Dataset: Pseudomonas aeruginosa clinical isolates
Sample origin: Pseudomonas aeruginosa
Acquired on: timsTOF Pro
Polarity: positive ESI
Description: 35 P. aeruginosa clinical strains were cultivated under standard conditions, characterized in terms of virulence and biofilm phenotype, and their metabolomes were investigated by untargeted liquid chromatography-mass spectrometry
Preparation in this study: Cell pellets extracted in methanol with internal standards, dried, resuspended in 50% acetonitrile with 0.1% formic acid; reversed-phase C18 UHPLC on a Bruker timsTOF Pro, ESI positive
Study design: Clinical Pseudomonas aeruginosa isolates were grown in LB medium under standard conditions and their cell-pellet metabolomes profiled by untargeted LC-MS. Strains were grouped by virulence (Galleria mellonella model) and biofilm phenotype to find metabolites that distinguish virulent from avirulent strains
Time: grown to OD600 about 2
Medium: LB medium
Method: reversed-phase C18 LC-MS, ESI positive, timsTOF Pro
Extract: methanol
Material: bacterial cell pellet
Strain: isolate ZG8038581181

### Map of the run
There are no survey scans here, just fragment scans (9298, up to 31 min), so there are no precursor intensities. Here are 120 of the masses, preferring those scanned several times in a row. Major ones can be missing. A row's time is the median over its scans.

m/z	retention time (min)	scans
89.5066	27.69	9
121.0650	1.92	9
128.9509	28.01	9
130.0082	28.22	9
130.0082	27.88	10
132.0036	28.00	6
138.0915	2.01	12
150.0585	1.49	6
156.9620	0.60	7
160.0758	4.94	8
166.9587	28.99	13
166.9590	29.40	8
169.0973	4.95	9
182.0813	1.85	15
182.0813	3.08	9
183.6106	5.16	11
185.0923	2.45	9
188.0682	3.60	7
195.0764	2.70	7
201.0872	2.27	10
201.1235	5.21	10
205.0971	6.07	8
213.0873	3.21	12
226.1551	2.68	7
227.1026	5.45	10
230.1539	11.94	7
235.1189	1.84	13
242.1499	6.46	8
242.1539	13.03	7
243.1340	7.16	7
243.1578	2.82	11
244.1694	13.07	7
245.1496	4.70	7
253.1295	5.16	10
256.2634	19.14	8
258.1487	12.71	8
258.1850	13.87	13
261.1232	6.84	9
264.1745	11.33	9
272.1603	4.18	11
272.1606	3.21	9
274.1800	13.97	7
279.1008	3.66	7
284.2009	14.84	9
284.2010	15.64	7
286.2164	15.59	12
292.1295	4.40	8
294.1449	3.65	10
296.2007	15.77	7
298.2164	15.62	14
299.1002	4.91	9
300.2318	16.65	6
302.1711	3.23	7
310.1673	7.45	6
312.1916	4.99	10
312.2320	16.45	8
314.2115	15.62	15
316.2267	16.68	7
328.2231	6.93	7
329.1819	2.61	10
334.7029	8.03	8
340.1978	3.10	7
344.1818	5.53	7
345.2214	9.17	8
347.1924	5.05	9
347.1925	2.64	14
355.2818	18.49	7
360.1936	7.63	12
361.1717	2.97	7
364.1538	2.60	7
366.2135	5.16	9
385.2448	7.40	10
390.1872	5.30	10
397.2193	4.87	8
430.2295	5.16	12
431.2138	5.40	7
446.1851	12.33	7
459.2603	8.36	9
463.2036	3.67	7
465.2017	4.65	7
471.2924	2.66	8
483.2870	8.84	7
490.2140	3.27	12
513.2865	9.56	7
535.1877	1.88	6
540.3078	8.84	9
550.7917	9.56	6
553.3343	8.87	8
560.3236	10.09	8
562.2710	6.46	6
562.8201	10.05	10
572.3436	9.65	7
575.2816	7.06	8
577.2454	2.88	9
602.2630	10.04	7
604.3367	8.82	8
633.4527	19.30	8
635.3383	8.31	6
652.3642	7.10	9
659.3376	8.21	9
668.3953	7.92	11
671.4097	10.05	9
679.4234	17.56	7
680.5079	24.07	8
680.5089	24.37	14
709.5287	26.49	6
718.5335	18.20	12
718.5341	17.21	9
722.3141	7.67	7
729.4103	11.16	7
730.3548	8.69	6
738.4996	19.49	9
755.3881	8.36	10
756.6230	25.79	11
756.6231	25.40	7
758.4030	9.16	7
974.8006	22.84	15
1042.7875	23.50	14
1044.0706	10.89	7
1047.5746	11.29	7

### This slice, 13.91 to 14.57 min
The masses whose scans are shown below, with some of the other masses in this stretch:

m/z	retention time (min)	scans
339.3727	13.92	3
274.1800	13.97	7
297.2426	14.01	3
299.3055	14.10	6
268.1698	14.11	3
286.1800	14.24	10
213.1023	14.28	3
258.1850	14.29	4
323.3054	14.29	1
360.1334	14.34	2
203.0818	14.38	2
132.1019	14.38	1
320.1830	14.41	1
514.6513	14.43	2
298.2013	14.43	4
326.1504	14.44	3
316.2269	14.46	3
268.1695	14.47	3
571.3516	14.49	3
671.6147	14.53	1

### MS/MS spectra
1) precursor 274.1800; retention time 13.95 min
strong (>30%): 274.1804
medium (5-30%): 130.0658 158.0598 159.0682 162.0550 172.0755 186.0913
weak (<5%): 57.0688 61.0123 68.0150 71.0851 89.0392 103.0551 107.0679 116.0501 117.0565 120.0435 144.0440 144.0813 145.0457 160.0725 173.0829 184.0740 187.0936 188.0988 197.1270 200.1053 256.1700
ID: Ion C17H24NO2+, likely [M+H]+ of C17H23NO2; structure open. (p = 0.98). Likely class: Quinolines and derivatives.
Ranked candidates for C17H23NO2 [M+H]+: 2-n-octyl-4-hydroxyquinoline N-oxide, CCCCCCCCc1cc(O)c2ccccc2[n+]1[O-], p=23%; 2-heptyl-1-methoxy-4(1H)-quinolinone, CCCCCCCc1cc(=O)c2ccccc2n1OC, p=3%; other, p=74%
Assigned peaks: m/z 89.0392 C7H5+ (loss of C10H19NO2); m/z 103.0551 C8H7+ (loss of C9H17NO2); m/z 116.0501 C8H6N+ (loss of C9H18O2); m/z 120.0435 C7H6NO+ (loss of C10H18O); m/z 130.0658 C9H8N+ (loss of C8H16O2); m/z 144.0440 C9H6NO+ (loss of C8H18O); m/z 158.0598 C10H8NO+ (loss of C7H16O); m/z 159.0682 C10H9NO+•; m/z 162.0550 C9H8NO2+ (loss of C8H16); m/z 172.0755 C11H10NO+ (loss of C6H14O); m/z 173.0829 C11H11NO+•; m/z 186.0913 C12H12NO+ (loss of C5H12O); m/z 256.1700 C17H22NO+ (loss of H2O); m/z 274.1804 C17H24NO2+ (precursor)

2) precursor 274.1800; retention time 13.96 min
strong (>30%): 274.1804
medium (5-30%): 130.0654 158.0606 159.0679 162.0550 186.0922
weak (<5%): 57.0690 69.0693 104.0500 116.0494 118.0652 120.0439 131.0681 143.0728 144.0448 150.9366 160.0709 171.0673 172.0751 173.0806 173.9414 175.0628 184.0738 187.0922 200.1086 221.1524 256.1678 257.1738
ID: Ion C17H24NO2+, likely [M+H]+ of C17H23NO2; structure open. (p = 0.98). Likely class: Quinolines and derivatives.
Ranked candidates for C17H23NO2 [M+H]+: 2-n-octyl-4-hydroxyquinoline N-oxide, CCCCCCCCc1cc(O)c2ccccc2[n+]1[O-], p=23%; 2-heptyl-1-methoxy-4(1H)-quinolinone, CCCCCCCc1cc(=O)c2ccccc2n1OC, p=3%; other, p=74%
Assigned peaks: m/z 57.0690 C4H9+; m/z 116.0494 C8H6N+ (loss of C9H18O2); m/z 118.0652 C8H8N+ (loss of C9H16O2); m/z 120.0439 C7H6NO+ (loss of C10H18O); m/z 130.0654 C9H8N+ (loss of C8H16O2); m/z 144.0448 C9H6NO+ (loss of C8H18O); m/z 158.0606 C10H8NO+ (loss of C7H16O); m/z 159.0679 C10H9NO+•; m/z 162.0550 C9H8NO2+ (loss of C8H16); m/z 172.0751 C11H10NO+ (loss of C6H14O); m/z 186.0922 C12H12NO+ (loss of C5H12O); m/z 274.1804 C17H24NO2+ (precursor)

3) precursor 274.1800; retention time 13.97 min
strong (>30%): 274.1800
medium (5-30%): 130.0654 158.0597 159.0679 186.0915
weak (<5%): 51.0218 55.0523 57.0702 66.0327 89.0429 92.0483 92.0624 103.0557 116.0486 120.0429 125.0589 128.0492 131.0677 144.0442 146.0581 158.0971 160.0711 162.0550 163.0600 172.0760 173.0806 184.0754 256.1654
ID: Ion C17H24NO2+, likely [M+H]+ of C17H23NO2; structure open. (p = 0.98). Likely class: Quinolines and derivatives.
Ranked candidates for C17H23NO2 [M+H]+: 2-n-octyl-4-hydroxyquinoline N-oxide, CCCCCCCCc1cc(O)c2ccccc2[n+]1[O-], p=23%; 2-heptyl-1-methoxy-4(1H)-quinolinone, CCCCCCCc1cc(=O)c2ccccc2n1OC, p=3%; other, p=74%
Assigned peaks: m/z 57.0702 C4H9+; m/z 125.0589 C7H9O2+ (loss of C10H15N); m/z 128.0492 C9H6N+ (loss of C8H18O2); m/z 130.0654 C9H8N+ (loss of C8H16O2); m/z 144.0442 C9H6NO+ (loss of C8H18O); m/z 158.0597 C10H8NO+ (loss of C7H16O); m/z 158.0971 C11H12N+ (loss of C6H12O2); m/z 159.0679 C10H9NO+•; m/z 162.0550 C9H8NO2+ (loss of C8H16); m/z 172.0760 C11H10NO+ (loss of C6H14O); m/z 186.0915 C12H12NO+ (loss of C5H12O); m/z 274.1800 C17H24NO2+ (precursor)

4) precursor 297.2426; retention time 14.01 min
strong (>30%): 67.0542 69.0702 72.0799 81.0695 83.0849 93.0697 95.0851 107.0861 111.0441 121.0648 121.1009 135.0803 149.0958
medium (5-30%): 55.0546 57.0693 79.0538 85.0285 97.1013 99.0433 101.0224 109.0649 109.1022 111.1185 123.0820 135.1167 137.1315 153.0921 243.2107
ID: The ion is C18H33O3+. (p = 1.00).
Assigned peaks: m/z 55.0546 C4H7+; m/z 57.0693 C4H9+; m/z 67.0542 C5H7+; m/z 69.0702 C5H9+; m/z 79.0538 C6H7+; m/z 81.0695 C6H9+; m/z 83.0849 C6H11+; m/z 85.0285 C4H5O2+; m/z 93.0697 C7H9+; m/z 95.0851 C7H11+; m/z 97.1013 C7H13+; m/z 99.0433 C5H7O2+ (loss of C13H26O); m/z 101.0224 C4H5O3+ (loss of C14H28); m/z 107.0861 C8H11+ (loss of C10H22O3); m/z 109.0649 C7H9O+ (loss of C11H24O2); m/z 109.1022 C8H13+ (loss of C10H20O3); m/z 111.0441 C6H7O2+ (loss of C12H26O); m/z 121.0648 C8H9O+; m/z 121.1009 C9H13+ (loss of C9H20O3); m/z 135.0803 C9H11O+; m/z 135.1167 C10H15+ (loss of C8H18O3); m/z 149.0958 C10H13O+; m/z 153.0921 C9H13O2+ (loss of C9H20O); m/z 243.2107 C18H27+ (loss of 3 H2O)

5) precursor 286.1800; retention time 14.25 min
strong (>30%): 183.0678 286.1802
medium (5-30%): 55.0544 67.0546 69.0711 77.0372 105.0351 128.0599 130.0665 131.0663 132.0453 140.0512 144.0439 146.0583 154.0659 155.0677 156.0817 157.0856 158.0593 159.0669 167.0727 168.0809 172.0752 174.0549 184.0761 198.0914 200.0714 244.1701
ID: Ion C18H24NO2+, likely [M+H]+ of C18H23NO2; structure open. (p = 0.93). Likely class: Quinolines and derivatives.
Ranked candidates for C18H23NO2 [M+H]+: 1-hydroxy-2-(non-1-en-1-yl)quinolin-4-one, CCCCCCCC=Cc1cc(=O)c2ccccc2n1O, p=49%; CCCCCC=CCc1c(C)c(O)c2ccccc2[n+]1[O-], p=16%; 3-hydroxy-2-non-1-enyl-3H-quinolin-4-one, CCCCCCCC=CC1=Nc2ccccc2C(=O)C1O, p=4%; other, p=31%
Assigned peaks: m/z 55.0544 C4H7+; m/z 67.0546 C5H7+; m/z 132.0453 C8H6NO+ (loss of C10H18O); m/z 144.0439 C9H6NO+ (loss of C9H18O); m/z 154.0659 C11H8N+ (loss of C7H16O2); m/z 156.0817 C11H10N+ (loss of C7H14O2); m/z 158.0593 C10H8NO+ (loss of C8H16O); m/z 167.0727 C12H9N+•; m/z 168.0809 C12H10N+ (loss of C6H14O2); m/z 172.0752 C11H10NO+ (loss of C7H14O); m/z 174.0549 C10H8NO2+ (loss of C8H16); m/z 183.0678 C12H9NO+•; m/z 184.0761 C12H10NO+ (loss of C6H14O); m/z 198.0914 C13H12NO+ (loss of C5H12O); m/z 200.0714 C12H10NO2+ (loss of C6H14); m/z 244.1701 C16H22NO+ (loss of C2H2O); m/z 286.1802 C18H24NO2+ (precursor)

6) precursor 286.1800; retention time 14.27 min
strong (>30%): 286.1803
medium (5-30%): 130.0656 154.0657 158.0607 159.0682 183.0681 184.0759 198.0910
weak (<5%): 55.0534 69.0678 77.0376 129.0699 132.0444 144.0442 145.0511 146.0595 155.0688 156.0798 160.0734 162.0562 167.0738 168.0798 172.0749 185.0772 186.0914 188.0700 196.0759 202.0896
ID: C18H23NO2, [M+H]+: c1ccc2c(c1)c(O)c(C)c(CC=CCCCCC)[n+]2[O-] or an isomer (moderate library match).
Assigned peaks: m/z 130.0656 C9H8N+ (loss of C9H16O2); m/z 132.0444 C8H6NO+ (loss of C10H18O); m/z 144.0442 C9H6NO+ (loss of C9H18O); m/z 146.0595 C9H8NO+ (loss of C9H16O); m/z 158.0607 C10H8NO+ (loss of C8H16O); m/z 159.0682 C10H9NO+•; m/z 172.0749 C11H10NO+ (loss of C7H14O); m/z 183.0681 C12H9NO+•; m/z 184.0759 C12H10NO+ (loss of C6H14O); m/z 186.0914 C12H12NO+ (loss of C6H12O); m/z 188.0700 C11H10NO2+ (loss of C7H14); m/z 198.0910 C13H12NO+ (loss of C5H12O); m/z 286.1803 C18H24NO2+ (precursor)

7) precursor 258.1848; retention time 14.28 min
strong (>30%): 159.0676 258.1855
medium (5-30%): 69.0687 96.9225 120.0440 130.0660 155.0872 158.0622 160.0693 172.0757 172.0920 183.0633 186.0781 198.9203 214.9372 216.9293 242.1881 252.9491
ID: Ion C17H24NO+, likely [M+H]+ of C17H23NO; structure open. (p = 0.90). Likely class: Quinolines and derivatives.
Ranked candidates for C17H23NO [M+H]+: 2-n-octyl-4-hydroxyquinoline, CCCCCCCCc1cc(=O)c2ccccc2[nH]1, p=25%; other, p=75%
Assigned peaks: m/z 120.0440 C7H6NO+ (loss of C10H18); m/z 130.0660 C9H8N+ (loss of C8H16O); m/z 159.0676 C10H9NO+•; m/z 172.0757 C11H10NO+ (loss of C6H14); m/z 258.1855 C17H24NO+ (precursor)

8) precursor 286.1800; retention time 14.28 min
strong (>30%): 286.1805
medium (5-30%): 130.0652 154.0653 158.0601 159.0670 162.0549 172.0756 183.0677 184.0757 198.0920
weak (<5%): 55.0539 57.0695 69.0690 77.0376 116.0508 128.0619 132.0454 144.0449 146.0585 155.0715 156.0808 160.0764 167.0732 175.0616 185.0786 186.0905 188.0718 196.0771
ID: C18H23NO2, [M+H]+: CCCCCC=CCc1c(C)c(O)c2ccccc2[n+]1[O-] or an isomer (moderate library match).
Assigned peaks: m/z 130.0652 C9H8N+ (loss of C9H16O2); m/z 132.0454 C8H6NO+ (loss of C10H18O); m/z 144.0449 C9H6NO+ (loss of C9H18O); m/z 156.0808 C11H10N+ (loss of C7H14O2); m/z 158.0601 C10H8NO+ (loss of C8H16O); m/z 160.0764 C10H10NO+ (loss of C8H14O); m/z 162.0549 C9H8NO2+ (loss of C9H16); m/z 172.0756 C11H10NO+ (loss of C7H14O); m/z 183.0677 C12H9NO+•; m/z 184.0757 C12H10NO+ (loss of C6H14O); m/z 186.0905 C12H12NO+ (loss of C6H12O); m/z 198.0920 C13H12NO+ (loss of C5H12O); m/z 286.1805 C18H24NO2+ (precursor)

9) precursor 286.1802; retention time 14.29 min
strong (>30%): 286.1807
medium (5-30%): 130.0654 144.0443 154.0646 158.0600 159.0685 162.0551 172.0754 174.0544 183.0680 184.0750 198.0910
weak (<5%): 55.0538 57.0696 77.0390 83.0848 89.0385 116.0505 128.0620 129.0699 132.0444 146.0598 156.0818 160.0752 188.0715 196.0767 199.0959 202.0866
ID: By mass alone: 130.0654 C9H8N+, 129.0699 C10H9+, 89.0385 C7H5+, 77.0390 C6H5+, 57.0696 C4H9+, 55.0538 C4H7+.

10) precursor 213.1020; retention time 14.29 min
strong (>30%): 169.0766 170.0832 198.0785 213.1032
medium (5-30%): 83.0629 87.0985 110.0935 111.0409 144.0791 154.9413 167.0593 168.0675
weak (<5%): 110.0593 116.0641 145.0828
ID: Tentatively Harmine, COc1ccc2c(c1)[nH]c1c(C)nccc12 (C13H12N2O, [M+H]+). A better scan would help confirm this. (p = 0.53).
Ranked candidates for C13H12N2O [M+H]+: Harmine, COc1ccc2c(c1)[nH]c1c(C)nccc12, p=53%; 6-Methoxyharman, COc1ccc2[nH]c3c(C)nccc3c2c1, p=8%; other, p=39%
Assigned peaks: m/z 110.0593 C6H8NO+ (loss of C7H5N); m/z 168.0675 C11H8N2+•; m/z 169.0766 C11H9N2+ (loss of C2H4O); m/z 170.0832 C11H10N2+•; m/z 198.0785 C12H10N2O+•; m/z 213.1032 C13H13N2O+ (precursor)

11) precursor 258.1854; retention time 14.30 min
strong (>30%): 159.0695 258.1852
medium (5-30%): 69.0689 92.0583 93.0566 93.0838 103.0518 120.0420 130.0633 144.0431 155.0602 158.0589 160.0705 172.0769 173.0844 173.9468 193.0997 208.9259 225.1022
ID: Ion C17H24NO+, likely [M+H]+ of C17H23NO; structure open.

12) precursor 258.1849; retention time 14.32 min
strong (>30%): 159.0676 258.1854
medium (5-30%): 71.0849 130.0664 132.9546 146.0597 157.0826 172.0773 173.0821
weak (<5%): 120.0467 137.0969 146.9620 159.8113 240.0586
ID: The ion is C17H24NO+. A better scan would help confirm this.

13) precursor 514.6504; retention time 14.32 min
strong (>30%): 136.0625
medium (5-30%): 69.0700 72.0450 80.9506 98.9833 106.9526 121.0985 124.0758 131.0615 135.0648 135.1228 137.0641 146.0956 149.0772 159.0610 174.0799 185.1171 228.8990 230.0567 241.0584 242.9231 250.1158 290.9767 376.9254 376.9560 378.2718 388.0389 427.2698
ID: By mass alone: 124.0758 C7H10NO+, 72.0450 C3H6NO+, 69.0700 C5H9+.

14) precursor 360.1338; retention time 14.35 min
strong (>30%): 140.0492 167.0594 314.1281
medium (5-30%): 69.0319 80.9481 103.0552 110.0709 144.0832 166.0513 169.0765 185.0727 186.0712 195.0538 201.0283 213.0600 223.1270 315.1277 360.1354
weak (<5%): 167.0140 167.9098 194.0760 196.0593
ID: The ion is C21H18N3O3+. A better scan would help confirm this.

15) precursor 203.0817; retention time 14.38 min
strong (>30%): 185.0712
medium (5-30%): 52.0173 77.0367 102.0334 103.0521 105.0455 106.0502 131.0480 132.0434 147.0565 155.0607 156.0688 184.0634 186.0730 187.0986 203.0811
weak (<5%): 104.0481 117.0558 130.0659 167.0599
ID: Likely Vasicinone, O=c1c2ccccc2nc2n1CCC2O (C11H10N2O2, [M+H]+). (p = 0.83). Likely class: Diazanaphthalenes. A better scan would help confirm this.
Ranked candidates for C11H10N2O2 [M+H]+: Vasicinone, O=c1c2ccccc2nc2n1CCC2O, p=83%; other, p=17%
Assigned peaks: m/z 52.0173 C3H2N+ (loss of C8H9NO2); m/z 102.0334 C7H4N+ (loss of C4H7NO2); m/z 105.0455 C6H5N2+ (loss of C5H6O2); m/z 130.0659 C9H8N+ (loss of C2H3NO2); m/z 155.0607 C10H7N2+ (loss of CH4O2); m/z 185.0712 C11H9N2O+ (loss of H2O); m/z 203.0811 C11H11N2O2+ (precursor)

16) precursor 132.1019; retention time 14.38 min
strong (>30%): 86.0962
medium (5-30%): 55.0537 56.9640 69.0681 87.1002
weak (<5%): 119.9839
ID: Ion C6H14NO2+, likely [M+H]+ of C6H13NO2; structure open. (p = 0.97). Likely class: Carboxylic acids and derivatives.
Ranked candidates for C6H13NO2 [M+H]+: Leucine, CC(C)CC(N)C(=O)O, p=25%; Isoleucine, CCC(C)C(N)C(=O)O, p=8%; other, p=67%
Assigned peaks: m/z 55.0537 C4H7+ (loss of C2H7NO2); m/z 86.0962 C5H12N+ (loss of CH2O2)

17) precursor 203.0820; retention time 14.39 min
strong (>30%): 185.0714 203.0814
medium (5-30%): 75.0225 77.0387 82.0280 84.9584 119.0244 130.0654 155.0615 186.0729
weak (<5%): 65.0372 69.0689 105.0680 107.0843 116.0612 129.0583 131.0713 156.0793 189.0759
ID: Likely Vasicinone, O=c1c2ccccc2nc2n1CCC2O (C11H10N2O2, [M+H]+). (p = 0.82). Likely class: Diazanaphthalenes. A better scan would help confirm this.
Ranked candidates for C11H10N2O2 [M+H]+: Vasicinone, O=c1c2ccccc2nc2n1CCC2O, p=82%; other, p=18%
Assigned peaks: m/z 77.0387 C6H5+ phenyl; m/z 82.0280 C4H4NO+ (loss of C7H7NO); m/z 130.0654 C9H8N+ (loss of C2H3NO2); m/z 155.0615 C10H7N2+ (loss of CH4O2); m/z 185.0714 C11H9N2O+ (loss of H2O); m/z 203.0814 C11H11N2O2+ (precursor)

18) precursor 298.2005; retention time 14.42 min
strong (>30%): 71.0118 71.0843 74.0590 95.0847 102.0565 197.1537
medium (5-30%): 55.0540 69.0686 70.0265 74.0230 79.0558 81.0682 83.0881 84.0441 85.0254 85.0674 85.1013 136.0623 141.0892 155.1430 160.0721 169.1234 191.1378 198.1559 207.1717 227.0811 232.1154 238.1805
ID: Tentatively 3-oxo-C12 homoserine lactone, CCCCCCCCCC(=O)CC(=O)NC1CCOC1=O (C16H27NO4, [M+H]+).

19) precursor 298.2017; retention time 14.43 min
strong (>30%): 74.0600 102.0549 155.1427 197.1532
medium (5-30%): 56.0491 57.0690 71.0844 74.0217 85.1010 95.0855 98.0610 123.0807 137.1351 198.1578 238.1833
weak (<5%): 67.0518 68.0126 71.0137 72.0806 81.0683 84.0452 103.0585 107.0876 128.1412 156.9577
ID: 3-oxo-C12 homoserine lactone, C16H27NO4, [M+H]+, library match (level 2). SMILES CCCCCCCCCC(=O)CC(=O)NC1CCOC1=O Isomers are not excluded. (Organic acids and derivatives > Carboxylic acids and derivatives).
Assigned peaks: m/z 56.0491 C3H6N+; m/z 57.0690 C4H9+; m/z 71.0137 C3H3O2+; m/z 74.0600 C3H8NO+; m/z 84.0452 C4H6NO+; m/z 85.1010 C6H13+; m/z 95.0855 C7H11+; m/z 98.0610 C5H8NO+; m/z 102.0549 C4H8NO2+ (loss of C12H20O2); m/z 155.1427 C10H19O+ (loss of C6H9NO3); m/z 197.1532 C12H21O2+ (loss of C4H7NO2)

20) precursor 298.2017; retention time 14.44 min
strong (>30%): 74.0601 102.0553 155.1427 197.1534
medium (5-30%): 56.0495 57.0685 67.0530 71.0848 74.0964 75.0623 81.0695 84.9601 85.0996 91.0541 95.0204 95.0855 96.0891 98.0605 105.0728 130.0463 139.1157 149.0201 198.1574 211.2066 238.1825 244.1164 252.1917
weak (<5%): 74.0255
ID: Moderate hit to 3-oxo-C12 homoserine lactone, CCCCCCCCCC(=O)CC(=O)NC1CCOC1=O; C16H27NO4 as [M+H]+. The formula is firmer than the structure. Belongs to Organic acids and derivatives / Carboxylic acids and derivatives.
Assigned peaks: m/z 56.0495 C3H6N+; m/z 71.0848 C5H11+; m/z 74.0601 C3H8NO+; m/z 81.0695 C6H9+; m/z 95.0855 C7H11+; m/z 98.0605 C5H8NO+; m/z 102.0553 C4H8NO2+ (loss of C12H20O2); m/z 155.1427 C10H19O+ (loss of C6H9NO3); m/z 197.1534 C12H21O2+ (loss of C4H7NO2)

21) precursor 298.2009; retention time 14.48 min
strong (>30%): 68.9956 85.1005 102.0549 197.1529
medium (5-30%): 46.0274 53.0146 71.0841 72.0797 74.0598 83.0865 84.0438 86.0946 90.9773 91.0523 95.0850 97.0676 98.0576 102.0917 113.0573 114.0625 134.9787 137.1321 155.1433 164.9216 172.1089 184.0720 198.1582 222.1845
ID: Tentatively 3-oxo-C12 homoserine lactone, CCCCCCCCCC(=O)CC(=O)NC1CCOC1=O (C16H27NO4, [M+H]+). (p = 0.58). Likely class: Carboxylic acids and derivatives.
Ranked candidates for C16H27NO4 [M+H]+: 3-oxo-C12 homoserine lactone, CCCCCCCCCC(=O)CC(=O)NC1CCOC1=O, p=58%; 4-oxo-N-[(3S)-2-oxooxolan-3-yl]dodecanamide, CCCCCCCCC(=O)CCC(=O)NC1CCOC1=O, p=4%; other, p=38%
Assigned peaks: m/z 74.0598 C3H8NO+; m/z 83.0865 C6H11+; m/z 84.0438 C4H6NO+; m/z 85.1005 C6H13+; m/z 95.0850 C7H11+; m/z 102.0549 C4H8NO2+ (loss of C12H20O2); m/z 102.0917 C5H12NO+ (loss of C11H16O3); m/z 137.1321 C10H17+ (loss of C6H11NO4); m/z 155.1433 C10H19O+ (loss of C6H9NO3); m/z 197.1529 C12H21O2+ (loss of C4H7NO2); m/z 222.1845 C14H24NO+ (loss of C2H4O3)

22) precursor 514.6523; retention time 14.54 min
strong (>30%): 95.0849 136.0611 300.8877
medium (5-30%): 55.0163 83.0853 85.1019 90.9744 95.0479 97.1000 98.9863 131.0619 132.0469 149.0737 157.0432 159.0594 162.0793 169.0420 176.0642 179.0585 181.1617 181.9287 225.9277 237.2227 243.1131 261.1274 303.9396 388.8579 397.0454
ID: By mass alone: 95.0849 C7H11+, 85.1019 C6H13+, 83.0853 C6H11+.

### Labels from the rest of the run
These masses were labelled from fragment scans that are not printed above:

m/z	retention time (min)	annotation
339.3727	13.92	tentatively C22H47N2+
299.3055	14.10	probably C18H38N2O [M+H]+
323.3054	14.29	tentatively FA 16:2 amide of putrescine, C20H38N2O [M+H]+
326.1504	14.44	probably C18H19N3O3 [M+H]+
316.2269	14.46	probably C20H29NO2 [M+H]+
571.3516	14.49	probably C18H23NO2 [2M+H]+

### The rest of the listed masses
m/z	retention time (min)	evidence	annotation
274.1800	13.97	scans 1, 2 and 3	probably C17H23NO2 [M+H]+
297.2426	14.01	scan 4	C18H33O3+
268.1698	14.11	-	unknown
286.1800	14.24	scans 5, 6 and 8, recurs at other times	tentatively CCCCCC=CCc1c(C)c(O)c2ccccc2[n+]1[O-] or an isomer, C18H23NO2 [M+H]+ (perhaps background, or a peak's tail)
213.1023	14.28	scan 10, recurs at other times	tentatively Harmine, C13H12N2O [M+H]+ (perhaps background, or a peak's tail)
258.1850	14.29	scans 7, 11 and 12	probably C17H23NO [M+H]+
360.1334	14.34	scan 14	probably C21H18N3O3+
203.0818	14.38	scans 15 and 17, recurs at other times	likely Vasicinone, C11H10N2O2 [M+H]+ (perhaps background, or a peak's tail)
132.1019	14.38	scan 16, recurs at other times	probably C6H13NO2 [M+H]+ (perhaps background, or a peak's tail)
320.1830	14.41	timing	probably [M+Na]+ of the molecule that gives 298.2013 (putatively 3-oxo-C12 homoserine lactone)
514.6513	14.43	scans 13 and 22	unknown
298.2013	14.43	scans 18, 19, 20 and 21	putatively 3-oxo-C12 homoserine lactone, C16H27NO4 [M+H]+
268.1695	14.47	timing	probably [M+H-H2O]+ of the molecule that gives 571.3516 (C18H23NO2)
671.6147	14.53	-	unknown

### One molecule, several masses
- At 14.43 min, 2 masses probably come from one molecule, putatively 3-oxo-C12 homoserine lactone (C16H27NO4): 298.2013 [M+H]+ and 320.1830 [M+Na]+.
- At 14.49 min, 2 masses probably come from one molecule, C18H23NO2: 571.3516 [2M+H]+ and 268.1695 [M+H-H2O]+.